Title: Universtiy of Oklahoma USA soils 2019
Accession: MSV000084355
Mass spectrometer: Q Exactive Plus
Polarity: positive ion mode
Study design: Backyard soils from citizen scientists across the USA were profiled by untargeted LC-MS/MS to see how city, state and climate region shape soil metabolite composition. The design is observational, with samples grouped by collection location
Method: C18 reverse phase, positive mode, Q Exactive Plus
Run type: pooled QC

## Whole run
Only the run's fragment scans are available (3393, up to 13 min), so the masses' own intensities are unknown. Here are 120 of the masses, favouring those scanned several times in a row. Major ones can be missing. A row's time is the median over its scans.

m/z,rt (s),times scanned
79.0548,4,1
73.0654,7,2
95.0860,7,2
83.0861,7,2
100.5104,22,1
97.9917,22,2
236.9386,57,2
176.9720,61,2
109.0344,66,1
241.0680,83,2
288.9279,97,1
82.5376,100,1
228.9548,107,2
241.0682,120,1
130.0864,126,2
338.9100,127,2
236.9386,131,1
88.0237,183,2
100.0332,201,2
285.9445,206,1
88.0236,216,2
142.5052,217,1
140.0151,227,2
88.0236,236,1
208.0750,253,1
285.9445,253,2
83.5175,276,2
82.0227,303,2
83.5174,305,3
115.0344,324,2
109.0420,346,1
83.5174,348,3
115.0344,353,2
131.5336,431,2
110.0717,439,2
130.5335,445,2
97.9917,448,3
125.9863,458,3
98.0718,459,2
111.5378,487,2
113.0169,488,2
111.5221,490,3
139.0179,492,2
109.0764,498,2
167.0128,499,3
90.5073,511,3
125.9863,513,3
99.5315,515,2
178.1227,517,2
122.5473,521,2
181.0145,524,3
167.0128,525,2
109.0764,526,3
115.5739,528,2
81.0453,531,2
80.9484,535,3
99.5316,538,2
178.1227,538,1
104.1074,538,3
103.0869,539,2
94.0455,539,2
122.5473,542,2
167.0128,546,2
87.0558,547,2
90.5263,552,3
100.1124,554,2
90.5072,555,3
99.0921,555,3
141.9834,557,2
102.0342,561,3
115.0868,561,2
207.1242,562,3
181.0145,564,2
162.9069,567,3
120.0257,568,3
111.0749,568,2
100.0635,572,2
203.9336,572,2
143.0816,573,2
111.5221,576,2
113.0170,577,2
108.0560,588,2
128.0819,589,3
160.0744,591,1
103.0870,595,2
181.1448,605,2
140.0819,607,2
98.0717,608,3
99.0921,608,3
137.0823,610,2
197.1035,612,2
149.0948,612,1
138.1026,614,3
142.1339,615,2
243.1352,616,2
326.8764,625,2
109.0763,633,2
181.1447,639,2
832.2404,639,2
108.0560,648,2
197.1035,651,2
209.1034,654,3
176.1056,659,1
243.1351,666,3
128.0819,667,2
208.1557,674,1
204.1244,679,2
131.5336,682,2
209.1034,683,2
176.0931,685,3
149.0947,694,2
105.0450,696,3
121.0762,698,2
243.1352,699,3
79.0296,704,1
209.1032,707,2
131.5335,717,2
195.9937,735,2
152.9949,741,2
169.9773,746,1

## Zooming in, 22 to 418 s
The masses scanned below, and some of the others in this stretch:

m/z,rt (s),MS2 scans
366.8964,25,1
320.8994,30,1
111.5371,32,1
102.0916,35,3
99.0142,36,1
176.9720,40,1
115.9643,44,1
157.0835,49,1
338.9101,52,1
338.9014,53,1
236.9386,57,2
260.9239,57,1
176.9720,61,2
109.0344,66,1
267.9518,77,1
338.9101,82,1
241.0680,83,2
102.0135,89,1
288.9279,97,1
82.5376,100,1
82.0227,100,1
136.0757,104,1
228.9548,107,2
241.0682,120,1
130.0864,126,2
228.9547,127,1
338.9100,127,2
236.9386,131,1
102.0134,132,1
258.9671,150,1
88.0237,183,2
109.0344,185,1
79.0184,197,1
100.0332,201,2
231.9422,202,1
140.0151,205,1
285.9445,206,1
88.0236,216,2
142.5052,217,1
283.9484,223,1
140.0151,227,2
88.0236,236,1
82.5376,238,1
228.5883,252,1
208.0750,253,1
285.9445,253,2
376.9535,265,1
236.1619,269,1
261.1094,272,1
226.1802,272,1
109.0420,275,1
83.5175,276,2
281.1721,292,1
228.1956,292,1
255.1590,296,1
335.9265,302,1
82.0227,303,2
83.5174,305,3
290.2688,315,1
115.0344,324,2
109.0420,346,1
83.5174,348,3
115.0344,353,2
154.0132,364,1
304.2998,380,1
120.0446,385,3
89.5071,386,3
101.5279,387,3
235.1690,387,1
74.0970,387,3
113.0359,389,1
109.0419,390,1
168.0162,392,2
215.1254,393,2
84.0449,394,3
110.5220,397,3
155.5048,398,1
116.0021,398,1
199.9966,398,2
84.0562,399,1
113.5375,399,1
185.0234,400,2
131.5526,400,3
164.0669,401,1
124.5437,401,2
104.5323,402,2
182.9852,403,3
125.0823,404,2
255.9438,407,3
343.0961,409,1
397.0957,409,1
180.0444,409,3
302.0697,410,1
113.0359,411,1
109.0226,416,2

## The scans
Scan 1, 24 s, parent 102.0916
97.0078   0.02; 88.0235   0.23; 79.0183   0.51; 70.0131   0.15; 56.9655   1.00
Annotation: Ion formula probably C5H12NO+. This ion alone may not settle the call. Much of the strong signal is not assigned to this ion.

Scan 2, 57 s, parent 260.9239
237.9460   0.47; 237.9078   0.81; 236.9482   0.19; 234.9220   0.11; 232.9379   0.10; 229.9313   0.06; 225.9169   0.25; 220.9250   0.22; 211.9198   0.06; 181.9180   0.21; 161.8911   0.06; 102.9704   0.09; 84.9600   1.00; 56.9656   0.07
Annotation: Reads as inorganic or metal-containing ion.

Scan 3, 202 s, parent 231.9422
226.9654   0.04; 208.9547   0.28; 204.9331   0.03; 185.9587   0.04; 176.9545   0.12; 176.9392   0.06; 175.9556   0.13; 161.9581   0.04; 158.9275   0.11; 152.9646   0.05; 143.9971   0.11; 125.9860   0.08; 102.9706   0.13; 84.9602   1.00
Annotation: Reads as inorganic or metal-containing ion.

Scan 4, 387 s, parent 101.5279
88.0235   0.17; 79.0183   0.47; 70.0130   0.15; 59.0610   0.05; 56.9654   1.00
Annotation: Formula: undetermined. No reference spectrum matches.

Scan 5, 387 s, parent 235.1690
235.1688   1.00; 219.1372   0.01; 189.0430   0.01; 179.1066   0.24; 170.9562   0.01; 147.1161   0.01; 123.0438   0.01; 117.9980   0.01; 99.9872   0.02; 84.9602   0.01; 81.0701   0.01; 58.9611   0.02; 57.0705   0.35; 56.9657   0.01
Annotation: Tentatively 3,5-Ditert-butyl-4-hydroxybenzaldehyde, CC(C)(C)c1cc(C=O)cc(C(C)(C)C)c1O or a related isomer (C15H22O2, [M+H]+).
Assigned peaks: 57.0705 C4H9+ | 179.1066 C11H15O2+ loss of C4H8 | 235.1688 C15H23O2+ precursor
Structure candidates for C15H22O2 [M+H]+, most likely first: 3,5-Ditert-butyl-4-hydroxybenzaldehyde, CC(C)(C)c1cc(C=O)cc(C(C)(C)C)c1O: 45% | 3,5-Di-tert-butylsalicylaldehyde, CC(C)(C)c1cc(C=O)c(O)c(C(C)(C)C)c1: 6% | other: 49%

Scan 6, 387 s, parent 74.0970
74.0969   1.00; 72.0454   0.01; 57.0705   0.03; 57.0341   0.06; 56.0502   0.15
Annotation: The ion is C4H12N+.

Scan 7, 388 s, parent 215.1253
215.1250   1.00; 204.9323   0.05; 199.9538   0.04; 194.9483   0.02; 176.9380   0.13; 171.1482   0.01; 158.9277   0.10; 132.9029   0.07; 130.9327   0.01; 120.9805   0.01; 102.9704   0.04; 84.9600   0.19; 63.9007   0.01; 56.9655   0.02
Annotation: Reads as inorganic or metal-containing ion.

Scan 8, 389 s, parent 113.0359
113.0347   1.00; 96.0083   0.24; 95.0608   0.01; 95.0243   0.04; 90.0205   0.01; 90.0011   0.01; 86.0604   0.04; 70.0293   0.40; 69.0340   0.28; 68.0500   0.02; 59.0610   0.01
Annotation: Tentatively Uracil, O=c1cc[nH]c(=O)[nH]1 (C4H4N2O2, [M+H]+).
Assigned peaks: 70.0293 C3H4NO+ loss of HNCO | 95.0243 C4H3N2O+ loss of H2O | 96.0083 C4H2NO2+ loss of NH3 | 113.0347 C4H5N2O2+ precursor
Structure candidates for C4H4N2O2 [M+H]+, most likely first: Uracil, O=c1cc[nH]c(=O)[nH]1: 52% | other: 48%

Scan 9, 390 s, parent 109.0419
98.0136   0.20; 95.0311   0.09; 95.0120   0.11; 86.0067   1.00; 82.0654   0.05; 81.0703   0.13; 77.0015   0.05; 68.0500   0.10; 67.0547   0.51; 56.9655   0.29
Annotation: Formula: undetermined. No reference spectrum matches.

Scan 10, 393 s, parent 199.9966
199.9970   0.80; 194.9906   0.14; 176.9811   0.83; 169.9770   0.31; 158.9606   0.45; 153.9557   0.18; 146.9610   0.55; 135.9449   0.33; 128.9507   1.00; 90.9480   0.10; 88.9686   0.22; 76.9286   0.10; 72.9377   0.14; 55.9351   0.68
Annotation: Reads as inorganic or metal-containing ion.

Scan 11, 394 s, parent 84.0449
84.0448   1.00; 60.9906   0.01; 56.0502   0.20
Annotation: C4H6NO+; most likely C4H5NO as [M+H]+. No structure assigned. A better scan would help confirm this.
Assigned peaks: 56.0502 C3H6N+ loss of CO | 84.0448 C4H6NO+ precursor

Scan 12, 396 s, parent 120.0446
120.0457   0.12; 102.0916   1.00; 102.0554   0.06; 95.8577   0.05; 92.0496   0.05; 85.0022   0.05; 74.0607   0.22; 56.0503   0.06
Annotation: Ion formula probably C7H6NO+. This spectrum alone may not be enough to confirm it.

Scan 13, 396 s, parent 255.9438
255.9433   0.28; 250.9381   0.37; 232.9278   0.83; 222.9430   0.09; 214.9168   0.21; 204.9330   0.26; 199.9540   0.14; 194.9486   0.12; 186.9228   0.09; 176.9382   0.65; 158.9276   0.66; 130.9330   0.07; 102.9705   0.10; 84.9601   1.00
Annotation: Reads as inorganic or metal-containing ion.

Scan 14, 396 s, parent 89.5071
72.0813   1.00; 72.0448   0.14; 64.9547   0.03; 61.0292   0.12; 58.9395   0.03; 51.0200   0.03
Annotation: Formula: undetermined. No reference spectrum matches.

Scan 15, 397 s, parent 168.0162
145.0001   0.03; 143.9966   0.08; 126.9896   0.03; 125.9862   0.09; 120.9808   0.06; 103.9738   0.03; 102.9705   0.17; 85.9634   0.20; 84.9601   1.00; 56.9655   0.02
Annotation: Reads as inorganic or metal-containing ion.

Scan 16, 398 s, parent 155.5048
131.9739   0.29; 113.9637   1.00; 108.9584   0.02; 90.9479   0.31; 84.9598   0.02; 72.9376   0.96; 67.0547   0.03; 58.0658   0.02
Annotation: Reads as inorganic or metal-containing ion.

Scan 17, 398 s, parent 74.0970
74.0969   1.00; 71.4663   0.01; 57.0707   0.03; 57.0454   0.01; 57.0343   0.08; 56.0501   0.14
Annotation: Ion formula probably C4H12N+.

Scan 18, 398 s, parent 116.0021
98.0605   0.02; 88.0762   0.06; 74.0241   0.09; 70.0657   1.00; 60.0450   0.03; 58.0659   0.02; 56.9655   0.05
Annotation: Formula: undetermined. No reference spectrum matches.

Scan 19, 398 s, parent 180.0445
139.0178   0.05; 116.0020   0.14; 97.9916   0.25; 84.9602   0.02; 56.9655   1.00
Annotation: Probably not a sample metabolite as such: calcium adduct ion, CaC6H10N3O+.

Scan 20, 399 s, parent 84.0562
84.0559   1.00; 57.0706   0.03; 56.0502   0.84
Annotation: Ion formula probably C3H6N3+. A better scan would help confirm this.

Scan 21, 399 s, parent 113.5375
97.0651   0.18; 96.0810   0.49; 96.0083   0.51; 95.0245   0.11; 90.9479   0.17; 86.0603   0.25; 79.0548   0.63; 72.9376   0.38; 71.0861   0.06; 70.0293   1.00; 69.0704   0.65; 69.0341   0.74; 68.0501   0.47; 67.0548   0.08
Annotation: Formula: undetermined. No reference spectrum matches.

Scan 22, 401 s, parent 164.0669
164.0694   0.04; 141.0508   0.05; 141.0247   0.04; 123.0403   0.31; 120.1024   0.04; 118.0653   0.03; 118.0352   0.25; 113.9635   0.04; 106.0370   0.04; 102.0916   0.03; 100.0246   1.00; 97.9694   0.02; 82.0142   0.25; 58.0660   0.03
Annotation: Probably not a sample metabolite as such: magnesium adduct ion, MgC6H10N3O+.

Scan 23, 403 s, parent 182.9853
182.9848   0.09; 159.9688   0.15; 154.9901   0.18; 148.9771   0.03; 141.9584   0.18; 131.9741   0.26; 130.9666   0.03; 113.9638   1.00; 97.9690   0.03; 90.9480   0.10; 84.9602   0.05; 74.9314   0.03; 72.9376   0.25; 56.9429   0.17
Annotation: Reads as inorganic or metal-containing ion.

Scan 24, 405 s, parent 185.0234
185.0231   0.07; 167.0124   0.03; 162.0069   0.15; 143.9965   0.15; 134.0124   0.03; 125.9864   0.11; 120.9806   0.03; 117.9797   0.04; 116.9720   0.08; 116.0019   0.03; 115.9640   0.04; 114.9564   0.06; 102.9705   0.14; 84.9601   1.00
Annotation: Probably not a sample metabolite as such: calcium adduct ion, CaC5H9N2O3+.

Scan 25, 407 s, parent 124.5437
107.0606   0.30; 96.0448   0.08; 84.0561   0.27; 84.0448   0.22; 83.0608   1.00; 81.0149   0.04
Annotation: Formula: undetermined. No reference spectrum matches.

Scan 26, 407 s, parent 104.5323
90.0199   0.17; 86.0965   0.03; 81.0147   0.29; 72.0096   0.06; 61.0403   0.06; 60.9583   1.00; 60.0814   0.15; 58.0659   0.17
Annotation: Formula: undetermined. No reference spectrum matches.

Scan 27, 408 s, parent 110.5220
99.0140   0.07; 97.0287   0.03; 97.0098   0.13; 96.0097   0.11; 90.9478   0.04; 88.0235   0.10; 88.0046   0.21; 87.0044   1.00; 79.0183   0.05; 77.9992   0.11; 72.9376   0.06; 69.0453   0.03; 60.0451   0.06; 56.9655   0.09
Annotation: Formula: undetermined. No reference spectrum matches.

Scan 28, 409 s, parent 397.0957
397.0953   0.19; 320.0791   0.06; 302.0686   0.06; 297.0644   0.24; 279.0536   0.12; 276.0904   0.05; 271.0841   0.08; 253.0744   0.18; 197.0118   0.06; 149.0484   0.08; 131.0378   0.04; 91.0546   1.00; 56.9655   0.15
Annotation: By mass alone: 91.0546 C7H7+. Often a marker: 91.0546 (benzyl or tropylium); isomers are possible. Candidate ion formulas, none certain: C20H18N2O5P+, score 0.13. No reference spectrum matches.

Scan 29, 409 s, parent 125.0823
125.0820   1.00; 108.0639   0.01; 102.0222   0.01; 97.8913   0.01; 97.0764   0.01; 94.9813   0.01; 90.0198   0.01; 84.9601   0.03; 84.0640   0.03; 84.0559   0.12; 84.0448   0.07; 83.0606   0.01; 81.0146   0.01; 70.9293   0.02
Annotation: The ion is C5H9N4+.

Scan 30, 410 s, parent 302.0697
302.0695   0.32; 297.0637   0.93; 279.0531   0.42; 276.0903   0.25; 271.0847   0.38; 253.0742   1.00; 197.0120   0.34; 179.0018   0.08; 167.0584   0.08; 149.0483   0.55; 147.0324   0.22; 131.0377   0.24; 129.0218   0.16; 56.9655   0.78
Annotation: Probably not a sample metabolite as such: calcium adduct ion, CaC14H16NO4+.

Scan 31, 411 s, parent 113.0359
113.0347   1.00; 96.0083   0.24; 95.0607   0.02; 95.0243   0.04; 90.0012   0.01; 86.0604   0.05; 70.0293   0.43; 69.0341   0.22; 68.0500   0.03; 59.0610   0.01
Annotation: Tentatively Uracil, O=c1cc[nH]c(=O)[nH]1 (C4H4N2O2, [M+H]+).
Assigned peaks: 70.0293 C3H4NO+ loss of HNCO | 95.0243 C4H3N2O+ loss of H2O | 96.0083 C4H2NO2+ loss of NH3 | 113.0347 C4H5N2O2+ precursor
Structure candidates for C4H4N2O2 [M+H]+, most likely first: Uracil, O=c1cc[nH]c(=O)[nH]1: 52% | other: 48%

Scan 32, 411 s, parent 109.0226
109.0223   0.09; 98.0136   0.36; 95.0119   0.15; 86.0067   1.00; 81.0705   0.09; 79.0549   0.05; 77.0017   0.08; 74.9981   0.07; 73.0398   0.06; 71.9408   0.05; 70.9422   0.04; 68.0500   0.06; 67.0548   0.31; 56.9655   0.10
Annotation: Formula: undetermined. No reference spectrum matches.

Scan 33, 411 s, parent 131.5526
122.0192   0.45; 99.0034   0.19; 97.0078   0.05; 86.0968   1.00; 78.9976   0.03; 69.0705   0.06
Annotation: Formula: undetermined. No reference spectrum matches.

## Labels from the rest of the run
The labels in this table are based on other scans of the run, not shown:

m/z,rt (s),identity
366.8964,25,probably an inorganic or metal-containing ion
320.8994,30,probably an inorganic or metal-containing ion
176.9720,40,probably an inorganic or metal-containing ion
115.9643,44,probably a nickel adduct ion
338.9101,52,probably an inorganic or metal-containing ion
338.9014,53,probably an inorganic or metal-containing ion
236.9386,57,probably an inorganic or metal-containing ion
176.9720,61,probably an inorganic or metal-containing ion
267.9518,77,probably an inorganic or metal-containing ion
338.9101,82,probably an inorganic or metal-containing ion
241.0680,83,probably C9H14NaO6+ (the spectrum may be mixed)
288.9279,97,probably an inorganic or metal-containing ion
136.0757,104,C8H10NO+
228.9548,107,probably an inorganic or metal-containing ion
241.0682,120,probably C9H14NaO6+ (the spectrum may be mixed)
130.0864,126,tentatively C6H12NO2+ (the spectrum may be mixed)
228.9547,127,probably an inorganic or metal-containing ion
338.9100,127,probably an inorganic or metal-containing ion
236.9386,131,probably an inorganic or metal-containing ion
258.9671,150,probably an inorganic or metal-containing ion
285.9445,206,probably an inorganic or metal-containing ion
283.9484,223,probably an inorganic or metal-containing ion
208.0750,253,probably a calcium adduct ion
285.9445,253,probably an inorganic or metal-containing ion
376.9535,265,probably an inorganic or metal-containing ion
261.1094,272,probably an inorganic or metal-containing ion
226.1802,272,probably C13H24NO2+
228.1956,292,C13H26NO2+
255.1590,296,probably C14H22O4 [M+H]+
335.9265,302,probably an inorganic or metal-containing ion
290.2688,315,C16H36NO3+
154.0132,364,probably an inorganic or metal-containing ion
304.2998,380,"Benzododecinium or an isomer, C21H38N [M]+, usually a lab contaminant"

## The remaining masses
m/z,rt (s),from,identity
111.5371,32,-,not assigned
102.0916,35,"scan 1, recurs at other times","tentatively C5H12NO+ (the spectrum may be mixed) (perhaps background, or a peak's tail)"
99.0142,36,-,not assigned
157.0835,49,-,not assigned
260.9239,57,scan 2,probably an inorganic or metal-containing ion
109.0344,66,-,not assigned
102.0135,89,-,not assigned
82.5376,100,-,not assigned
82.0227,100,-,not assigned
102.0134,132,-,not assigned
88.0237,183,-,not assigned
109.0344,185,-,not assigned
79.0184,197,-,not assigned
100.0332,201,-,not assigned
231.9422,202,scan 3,probably an inorganic or metal-containing ion
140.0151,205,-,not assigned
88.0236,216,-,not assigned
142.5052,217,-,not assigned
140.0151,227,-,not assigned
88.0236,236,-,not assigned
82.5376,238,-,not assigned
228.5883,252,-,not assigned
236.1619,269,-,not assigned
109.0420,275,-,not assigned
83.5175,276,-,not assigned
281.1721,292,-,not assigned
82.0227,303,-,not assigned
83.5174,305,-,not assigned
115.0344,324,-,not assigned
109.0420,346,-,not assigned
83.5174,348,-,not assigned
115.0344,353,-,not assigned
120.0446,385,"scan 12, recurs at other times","tentatively C7H6NO+ (perhaps background, or a peak's tail)"
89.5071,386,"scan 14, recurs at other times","not assigned (perhaps background, or a peak's tail)"
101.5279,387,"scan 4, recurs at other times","not assigned (perhaps background, or a peak's tail)"
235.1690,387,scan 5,"tentatively 3,5-Ditert-butyl-4-hydroxybenzaldehyde or an isomer, C15H22O2 [M+H]+, usually a lab contaminant"
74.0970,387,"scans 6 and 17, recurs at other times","probably C4H12N+ (perhaps background, or a peak's tail)"
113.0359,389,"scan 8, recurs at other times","tentatively Uracil, C4H4N2O2 [M+H]+ (perhaps background, or a peak's tail)"
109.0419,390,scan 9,not assigned
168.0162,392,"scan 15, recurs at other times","probably an inorganic or metal-containing ion (perhaps background, or a peak's tail)"
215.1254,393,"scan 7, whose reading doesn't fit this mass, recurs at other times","not assigned (perhaps background, or a peak's tail)"
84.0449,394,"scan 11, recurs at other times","probably C4H5NO [M+H]+ (perhaps background, or a peak's tail)"
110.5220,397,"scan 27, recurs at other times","not assigned (perhaps background, or a peak's tail)"
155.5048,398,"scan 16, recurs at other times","probably an inorganic or metal-containing ion (perhaps background, or a peak's tail)"
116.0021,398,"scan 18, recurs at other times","not assigned (perhaps background, or a peak's tail)"
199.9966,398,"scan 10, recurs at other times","probably an inorganic or metal-containing ion (perhaps background, or a peak's tail)"
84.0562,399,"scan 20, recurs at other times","tentatively C3H6N3+ (perhaps background, or a peak's tail)"
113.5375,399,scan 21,not assigned
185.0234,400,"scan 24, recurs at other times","probably a calcium adduct ion (perhaps background, or a peak's tail)"
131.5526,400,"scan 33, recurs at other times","not assigned (perhaps background, or a peak's tail)"
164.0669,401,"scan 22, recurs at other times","probably a magnesium adduct ion (perhaps background, or a peak's tail)"
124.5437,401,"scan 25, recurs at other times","not assigned (perhaps background, or a peak's tail)"
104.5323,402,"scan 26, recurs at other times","not assigned (perhaps background, or a peak's tail)"
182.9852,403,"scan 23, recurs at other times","probably an inorganic or metal-containing ion (perhaps background, or a peak's tail)"
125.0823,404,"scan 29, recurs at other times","probably C5H9N4+ (perhaps background, or a peak's tail)"
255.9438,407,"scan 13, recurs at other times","probably an inorganic or metal-containing ion (perhaps background, or a peak's tail)"
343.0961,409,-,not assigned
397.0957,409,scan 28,not assigned
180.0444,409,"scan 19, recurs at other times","probably a calcium adduct ion (perhaps background, or a peak's tail)"
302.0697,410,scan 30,probably a calcium adduct ion
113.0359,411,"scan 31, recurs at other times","tentatively Uracil, C4H4N2O2 [M+H]+ (perhaps background, or a peak's tail)"
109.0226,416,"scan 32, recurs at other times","not assigned (perhaps background, or a peak's tail)"